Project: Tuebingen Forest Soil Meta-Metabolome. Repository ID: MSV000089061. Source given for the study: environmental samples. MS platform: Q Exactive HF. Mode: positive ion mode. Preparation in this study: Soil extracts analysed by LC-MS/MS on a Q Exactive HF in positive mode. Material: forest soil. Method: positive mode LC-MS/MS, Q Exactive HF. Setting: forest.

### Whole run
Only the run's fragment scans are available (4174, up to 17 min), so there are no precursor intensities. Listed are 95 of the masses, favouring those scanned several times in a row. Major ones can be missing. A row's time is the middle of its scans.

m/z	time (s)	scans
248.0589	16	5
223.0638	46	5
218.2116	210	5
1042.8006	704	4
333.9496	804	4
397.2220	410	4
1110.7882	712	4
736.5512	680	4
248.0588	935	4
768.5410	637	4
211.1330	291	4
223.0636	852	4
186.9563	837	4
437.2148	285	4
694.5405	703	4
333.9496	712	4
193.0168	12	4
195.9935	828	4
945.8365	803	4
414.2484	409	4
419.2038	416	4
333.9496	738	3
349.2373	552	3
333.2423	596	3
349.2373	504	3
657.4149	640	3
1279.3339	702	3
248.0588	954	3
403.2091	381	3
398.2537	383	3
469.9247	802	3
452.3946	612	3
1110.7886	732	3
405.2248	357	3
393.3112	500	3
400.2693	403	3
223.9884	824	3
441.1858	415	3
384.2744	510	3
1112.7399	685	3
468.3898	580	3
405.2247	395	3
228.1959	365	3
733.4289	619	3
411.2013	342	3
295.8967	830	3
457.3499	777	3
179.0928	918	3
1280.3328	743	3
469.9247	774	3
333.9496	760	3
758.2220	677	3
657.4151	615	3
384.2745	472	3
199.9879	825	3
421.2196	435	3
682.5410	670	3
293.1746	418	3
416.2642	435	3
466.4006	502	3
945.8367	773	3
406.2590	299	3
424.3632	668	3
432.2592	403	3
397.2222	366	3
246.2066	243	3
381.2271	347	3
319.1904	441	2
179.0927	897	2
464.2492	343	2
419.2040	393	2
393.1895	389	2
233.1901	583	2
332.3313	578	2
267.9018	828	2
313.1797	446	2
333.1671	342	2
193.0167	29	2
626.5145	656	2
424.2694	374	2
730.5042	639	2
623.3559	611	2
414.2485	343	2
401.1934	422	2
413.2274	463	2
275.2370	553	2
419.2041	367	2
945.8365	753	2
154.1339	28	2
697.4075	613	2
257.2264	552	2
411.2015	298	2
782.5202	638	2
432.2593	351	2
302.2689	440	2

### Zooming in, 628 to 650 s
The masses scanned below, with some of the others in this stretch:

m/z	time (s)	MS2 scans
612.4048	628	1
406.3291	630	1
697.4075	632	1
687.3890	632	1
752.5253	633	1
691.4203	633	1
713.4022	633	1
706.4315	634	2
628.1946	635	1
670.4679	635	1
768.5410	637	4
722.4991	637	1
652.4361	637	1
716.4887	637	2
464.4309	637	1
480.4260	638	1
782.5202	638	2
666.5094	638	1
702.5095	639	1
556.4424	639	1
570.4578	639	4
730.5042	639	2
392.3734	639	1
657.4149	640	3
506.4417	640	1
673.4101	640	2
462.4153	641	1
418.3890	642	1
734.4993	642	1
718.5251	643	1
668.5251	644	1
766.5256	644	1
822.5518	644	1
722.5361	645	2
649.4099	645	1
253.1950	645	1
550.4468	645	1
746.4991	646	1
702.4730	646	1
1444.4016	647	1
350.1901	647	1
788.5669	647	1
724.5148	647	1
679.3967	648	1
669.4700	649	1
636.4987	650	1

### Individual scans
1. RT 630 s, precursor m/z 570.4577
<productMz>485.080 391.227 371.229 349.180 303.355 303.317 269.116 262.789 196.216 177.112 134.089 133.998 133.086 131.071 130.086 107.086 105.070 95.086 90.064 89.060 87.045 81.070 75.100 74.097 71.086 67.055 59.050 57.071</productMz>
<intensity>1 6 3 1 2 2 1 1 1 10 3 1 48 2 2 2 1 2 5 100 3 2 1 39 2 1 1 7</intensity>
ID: Ion formula probably C29H64NO9+. Likely class: Organooxygen compounds.
Fragment ions:
177.112 = C8H17O4+
89.060 = C4H9O2+
57.071 = C4H9+

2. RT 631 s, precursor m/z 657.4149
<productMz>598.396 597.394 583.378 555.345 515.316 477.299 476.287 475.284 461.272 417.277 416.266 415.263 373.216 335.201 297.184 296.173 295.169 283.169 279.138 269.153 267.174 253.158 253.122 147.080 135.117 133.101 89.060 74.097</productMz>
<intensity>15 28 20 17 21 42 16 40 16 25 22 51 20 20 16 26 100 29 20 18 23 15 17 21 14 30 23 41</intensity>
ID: Likely formula C42H56O6 ([M+H]+, ion C42H57O6+).
Fragment ions:
597.394 = C40H53O4+ (C2H4O2 lost)
583.378 = C39H51O4+ (C3H6O2 lost)
515.316 = C34H43O4+
475.284 = C31H39O4+
415.263 = C29H35O2+
373.216 = C26H29O2+
335.201 = C23H27O2+
295.169 = C20H23O2+
283.169 = C19H23O2+
279.138 = C19H19O2+
147.080 = C10H11O+
135.117 = C10H15+
Chance of each structure for C42H56O6 [M+H]+:
0.18 Hispidanin B, C=C1CCC2C(C)(C)CCCC2(C(=O)O)C1CC1C(C)=CCCC12C(=O)Oc1ccc3c(c12)C(OC(C)=O)CC1C(C)(C)CCCC31C
0.05 CC(=O)OC1CC2C(C)(C)CCCC2(C)c2ccc3c(c21)C1(CCC=C(C)C1CC1C2(C)CCC4C(C)(C)CCCC41C(=O)O2)C(=O)O3
0.77 none of these

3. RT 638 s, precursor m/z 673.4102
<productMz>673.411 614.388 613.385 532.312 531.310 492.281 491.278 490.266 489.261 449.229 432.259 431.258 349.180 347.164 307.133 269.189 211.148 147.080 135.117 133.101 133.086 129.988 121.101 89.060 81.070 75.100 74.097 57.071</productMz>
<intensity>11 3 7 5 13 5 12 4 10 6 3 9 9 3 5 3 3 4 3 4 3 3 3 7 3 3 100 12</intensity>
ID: Low-mass fragments fit 89.060 C4H9O2+, 74.097 C4H12N+. Formula: undetermined. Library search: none.

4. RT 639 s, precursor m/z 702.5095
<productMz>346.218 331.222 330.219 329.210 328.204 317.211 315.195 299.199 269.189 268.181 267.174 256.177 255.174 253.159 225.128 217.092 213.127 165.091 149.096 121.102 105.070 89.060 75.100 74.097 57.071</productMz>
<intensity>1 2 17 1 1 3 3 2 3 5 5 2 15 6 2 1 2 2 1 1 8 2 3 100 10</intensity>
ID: Low-mass fragments fit 105.070 C8H9+, 74.097 C4H12N+. Formula: undetermined. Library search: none.

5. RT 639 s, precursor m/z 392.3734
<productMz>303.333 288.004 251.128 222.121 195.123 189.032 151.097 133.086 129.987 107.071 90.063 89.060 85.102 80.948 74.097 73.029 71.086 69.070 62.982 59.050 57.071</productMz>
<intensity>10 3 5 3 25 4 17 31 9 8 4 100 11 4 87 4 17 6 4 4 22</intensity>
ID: Ion formula probably C22H50NO4+.
Fragment ions:
151.097 = C6H15O4+
107.071 = C4H11O3+
85.102 = C6H13+
73.029 = C3H5O2+
71.086 = C5H11+
69.070 = C5H9+
59.050 = C3H7O+
57.071 = C4H9+

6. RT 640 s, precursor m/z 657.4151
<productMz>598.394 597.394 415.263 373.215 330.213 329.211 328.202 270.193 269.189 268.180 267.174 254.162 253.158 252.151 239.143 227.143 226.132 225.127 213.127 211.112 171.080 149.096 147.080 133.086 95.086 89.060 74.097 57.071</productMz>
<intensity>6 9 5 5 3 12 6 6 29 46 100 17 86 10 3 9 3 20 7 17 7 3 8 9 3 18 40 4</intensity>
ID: Likely formula C42H56O6 ([M+H]+, ion C42H57O6+). This scan alone may not settle the call.
Fragment ions:
597.394 = C40H53O4+ (C2H4O2 lost)
267.174 = C19H23O+
253.158 = C18H21O+
227.143 = C16H19O+
225.127 = C16H17O+
213.127 = C15H17O+
211.112 = C15H15O+
171.080 = C12H11O+
147.080 = C10H11O+
57.071 = C4H9+
Chance of each structure for C42H56O6 [M+H]+:
0.15 Hispidanin B, C=C1CCC2C(C)(C)CCCC2(C(=O)O)C1CC1C(C)=CCCC12C(=O)Oc1ccc3c(c12)C(OC(C)=O)CC1C(C)(C)CCCC31C
0.04 CC(=O)OC1CC2C(C)(C)CCCC2(C)c2ccc3c(c21)C1(CCC=C(C)C1CC1C2(C)CCC4C(C)(C)CCCC41C(=O)O2)C(=O)O3
0.81 none of these

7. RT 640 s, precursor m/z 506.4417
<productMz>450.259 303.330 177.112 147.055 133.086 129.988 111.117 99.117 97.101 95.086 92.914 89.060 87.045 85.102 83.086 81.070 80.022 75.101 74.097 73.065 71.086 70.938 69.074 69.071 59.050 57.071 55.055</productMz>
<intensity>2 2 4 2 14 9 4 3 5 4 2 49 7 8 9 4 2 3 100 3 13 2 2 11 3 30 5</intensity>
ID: Ion formula probably C28H60NO6+.
Fragment ions:
111.117 = C8H15+
97.101 = C7H13+
87.045 = C4H7O2+
85.102 = C6H13+
83.086 = C6H11+
71.086 = C5H11+
69.071 = C5H9+
57.071 = C4H9+
55.055 = C4H7+

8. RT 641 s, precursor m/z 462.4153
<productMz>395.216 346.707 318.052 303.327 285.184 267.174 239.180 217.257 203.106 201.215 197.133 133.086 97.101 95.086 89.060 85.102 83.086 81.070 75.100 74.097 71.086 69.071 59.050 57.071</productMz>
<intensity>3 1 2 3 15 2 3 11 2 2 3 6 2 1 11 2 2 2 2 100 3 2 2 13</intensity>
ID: Ion formula probably C26H56NO5+.
Fragment ions:
57.071 = C4H9+

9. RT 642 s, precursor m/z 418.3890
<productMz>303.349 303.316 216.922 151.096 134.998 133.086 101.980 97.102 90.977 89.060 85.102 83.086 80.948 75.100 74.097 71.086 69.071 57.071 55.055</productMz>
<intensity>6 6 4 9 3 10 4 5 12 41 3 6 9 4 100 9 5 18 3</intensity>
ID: Ion formula probably C24H52NO4+.
Fragment ions:
151.096 = C6H15O4+
97.102 = C7H13+
83.086 = C6H11+
71.086 = C5H11+
69.071 = C5H9+
57.071 = C4H9+

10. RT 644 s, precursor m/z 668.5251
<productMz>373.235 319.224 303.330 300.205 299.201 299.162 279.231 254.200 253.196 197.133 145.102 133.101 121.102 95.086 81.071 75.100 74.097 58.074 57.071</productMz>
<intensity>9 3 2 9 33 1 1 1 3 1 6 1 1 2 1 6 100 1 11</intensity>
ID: Low-mass fragments fit 145.102 C11H13+, 74.097 C4H12N+. Formula: undetermined. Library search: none.

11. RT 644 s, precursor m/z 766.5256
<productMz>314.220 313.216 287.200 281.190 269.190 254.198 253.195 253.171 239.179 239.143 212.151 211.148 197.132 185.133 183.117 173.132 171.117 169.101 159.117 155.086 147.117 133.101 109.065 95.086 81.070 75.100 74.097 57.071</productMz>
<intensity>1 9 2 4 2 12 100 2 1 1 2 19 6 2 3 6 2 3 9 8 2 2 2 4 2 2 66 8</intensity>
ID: Low-mass fragments fit 173.132 C13H17+, 159.117 C12H15+, 155.086 C12H11+, 74.097 C4H12N+. Formula: undetermined. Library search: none.

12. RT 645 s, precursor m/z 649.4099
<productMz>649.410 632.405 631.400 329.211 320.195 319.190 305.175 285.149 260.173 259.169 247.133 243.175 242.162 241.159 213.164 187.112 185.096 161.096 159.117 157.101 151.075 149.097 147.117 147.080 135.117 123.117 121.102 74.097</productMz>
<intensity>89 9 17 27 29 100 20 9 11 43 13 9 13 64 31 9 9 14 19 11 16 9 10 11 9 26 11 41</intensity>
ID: Ion formula probably C40H57O7+.
Fragment ions:
649.410 = C40H57O7+ precursor
631.400 = C40H55O6+ (H2O lost)
329.211 = C21H29O3+
319.190 = C19H27O4+
305.175 = C18H25O4+
285.149 = C18H21O3+
259.169 = C17H23O2+
247.133 = C15H19O3+
243.175 = C17H23O+
241.159 = C17H21O+
213.164 = C16H21+
187.112 = C13H15O+
185.096 = C13H13O+
161.096 = C11H13O+
159.117 = C12H15+
157.101 = C12H13+
151.075 = C9H11O2+
149.097 = C10H13O+
147.117 = C11H15+
147.080 = C10H11O+
135.117 = C10H15+
123.117 = C9H15+

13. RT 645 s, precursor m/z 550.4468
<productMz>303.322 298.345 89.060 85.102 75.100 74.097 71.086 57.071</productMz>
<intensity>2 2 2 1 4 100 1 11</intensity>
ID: Ion formula probably C33H60NO5+.
Fragment ions:
74.097 = C4H12N+
57.071 = C4H9+

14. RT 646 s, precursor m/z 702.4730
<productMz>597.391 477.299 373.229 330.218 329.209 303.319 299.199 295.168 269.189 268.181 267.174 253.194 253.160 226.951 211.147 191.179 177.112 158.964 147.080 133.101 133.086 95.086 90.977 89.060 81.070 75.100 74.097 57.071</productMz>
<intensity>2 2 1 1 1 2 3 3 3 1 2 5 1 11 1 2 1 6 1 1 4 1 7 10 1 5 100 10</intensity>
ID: Low-mass fragments fit 89.060 C4H9O2+, 74.097 C4H12N+. Formula: undetermined. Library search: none.

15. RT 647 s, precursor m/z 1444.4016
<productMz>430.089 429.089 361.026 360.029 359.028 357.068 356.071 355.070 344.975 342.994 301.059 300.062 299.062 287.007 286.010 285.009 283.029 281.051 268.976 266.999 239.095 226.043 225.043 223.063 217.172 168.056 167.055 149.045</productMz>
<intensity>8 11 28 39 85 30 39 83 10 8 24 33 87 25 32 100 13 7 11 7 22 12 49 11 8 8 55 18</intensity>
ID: Reads as siloxane background ion.

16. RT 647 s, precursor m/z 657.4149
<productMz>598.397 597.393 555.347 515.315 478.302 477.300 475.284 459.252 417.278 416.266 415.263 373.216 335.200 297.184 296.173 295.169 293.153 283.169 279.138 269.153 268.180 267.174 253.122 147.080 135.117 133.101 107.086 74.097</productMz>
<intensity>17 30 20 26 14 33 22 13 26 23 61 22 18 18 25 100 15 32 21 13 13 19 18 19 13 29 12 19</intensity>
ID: Likely formula C42H56O6 ([M+H]+, ion C42H57O6+).
Fragment ions:
555.347 = C37H47O4+
515.315 = C34H43O4+
477.300 = C31H41O4+
475.284 = C31H39O4+
415.263 = C29H35O2+
373.216 = C26H29O2+
295.169 = C20H23O2+
293.153 = C20H21O2+
283.169 = C19H23O2+
279.138 = C19H19O2+
269.153 = C18H21O2+
267.174 = C19H23O+
253.122 = C17H17O2+
147.080 = C10H11O+
135.117 = C10H15+
107.086 = C8H11+
Chance of each structure for C42H56O6 [M+H]+:
0.18 Hispidanin B, C=C1CCC2C(C)(C)CCCC2(C(=O)O)C1CC1C(C)=CCCC12C(=O)Oc1ccc3c(c12)C(OC(C)=O)CC1C(C)(C)CCCC31C
0.05 CC(=O)OC1CC2C(C)(C)CCCC2(C)c2ccc3c(c21)C1(CCC=C(C)C1CC1C2(C)CCC4C(C)(C)CCCC41C(=O)O2)C(=O)O3
0.77 none of these

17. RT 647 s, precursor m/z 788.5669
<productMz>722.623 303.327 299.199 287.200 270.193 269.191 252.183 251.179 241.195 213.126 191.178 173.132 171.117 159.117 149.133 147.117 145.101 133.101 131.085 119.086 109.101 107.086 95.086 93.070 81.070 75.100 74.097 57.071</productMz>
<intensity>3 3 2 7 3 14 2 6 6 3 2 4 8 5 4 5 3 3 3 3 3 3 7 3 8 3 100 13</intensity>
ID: Low-mass fragments fit 171.117 C13H15+, 95.086 C7H11+, 81.070 C6H9+, 74.097 C4H12N+. Formula: undetermined. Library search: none.

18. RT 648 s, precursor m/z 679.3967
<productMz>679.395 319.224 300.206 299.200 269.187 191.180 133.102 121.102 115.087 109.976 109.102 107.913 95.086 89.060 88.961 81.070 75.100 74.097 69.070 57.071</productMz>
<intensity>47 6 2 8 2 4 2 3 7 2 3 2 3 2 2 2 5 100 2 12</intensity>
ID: The ion is C42H56NaO6+. This ion alone may not settle the call. Much of the strong signal is not assigned to this ion.

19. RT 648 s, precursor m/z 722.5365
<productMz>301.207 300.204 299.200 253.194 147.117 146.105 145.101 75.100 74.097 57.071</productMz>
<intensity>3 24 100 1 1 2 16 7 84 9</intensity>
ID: Low-mass fragments fit 145.101 C11H13+, 74.097 C4H12N+. Formula: undetermined. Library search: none.

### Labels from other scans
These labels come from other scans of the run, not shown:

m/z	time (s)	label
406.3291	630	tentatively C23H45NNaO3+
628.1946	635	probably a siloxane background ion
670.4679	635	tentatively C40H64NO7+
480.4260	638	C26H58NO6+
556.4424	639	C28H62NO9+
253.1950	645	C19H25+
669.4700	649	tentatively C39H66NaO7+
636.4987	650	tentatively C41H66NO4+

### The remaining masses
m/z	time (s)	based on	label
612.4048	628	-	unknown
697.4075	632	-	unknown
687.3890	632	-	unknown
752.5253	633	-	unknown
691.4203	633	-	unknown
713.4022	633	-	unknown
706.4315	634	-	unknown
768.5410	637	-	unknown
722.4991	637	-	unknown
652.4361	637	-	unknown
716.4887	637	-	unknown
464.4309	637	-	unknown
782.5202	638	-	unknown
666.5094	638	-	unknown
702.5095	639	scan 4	unknown
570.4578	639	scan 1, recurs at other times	tentatively C29H64NO9+ (perhaps background, or a peak's tail)
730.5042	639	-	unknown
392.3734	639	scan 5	tentatively C22H50NO4+
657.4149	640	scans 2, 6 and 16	probably C42H56O6 [M+H]+
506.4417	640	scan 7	tentatively C28H60NO6+
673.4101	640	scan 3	unknown
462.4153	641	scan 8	tentatively C26H56NO5+
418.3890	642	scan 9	tentatively C24H52NO4+
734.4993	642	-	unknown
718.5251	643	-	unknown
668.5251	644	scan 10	unknown
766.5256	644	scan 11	unknown
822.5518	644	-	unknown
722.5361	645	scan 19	unknown
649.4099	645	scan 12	tentatively C40H57O7+
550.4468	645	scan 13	tentatively C33H60NO5+
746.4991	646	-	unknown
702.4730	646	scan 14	unknown
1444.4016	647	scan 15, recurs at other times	probably a siloxane background ion (perhaps background, or a peak's tail)
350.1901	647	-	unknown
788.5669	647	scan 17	unknown
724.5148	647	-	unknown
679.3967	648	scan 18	probably C42H56NaO6+ (the spectrum may be mixed)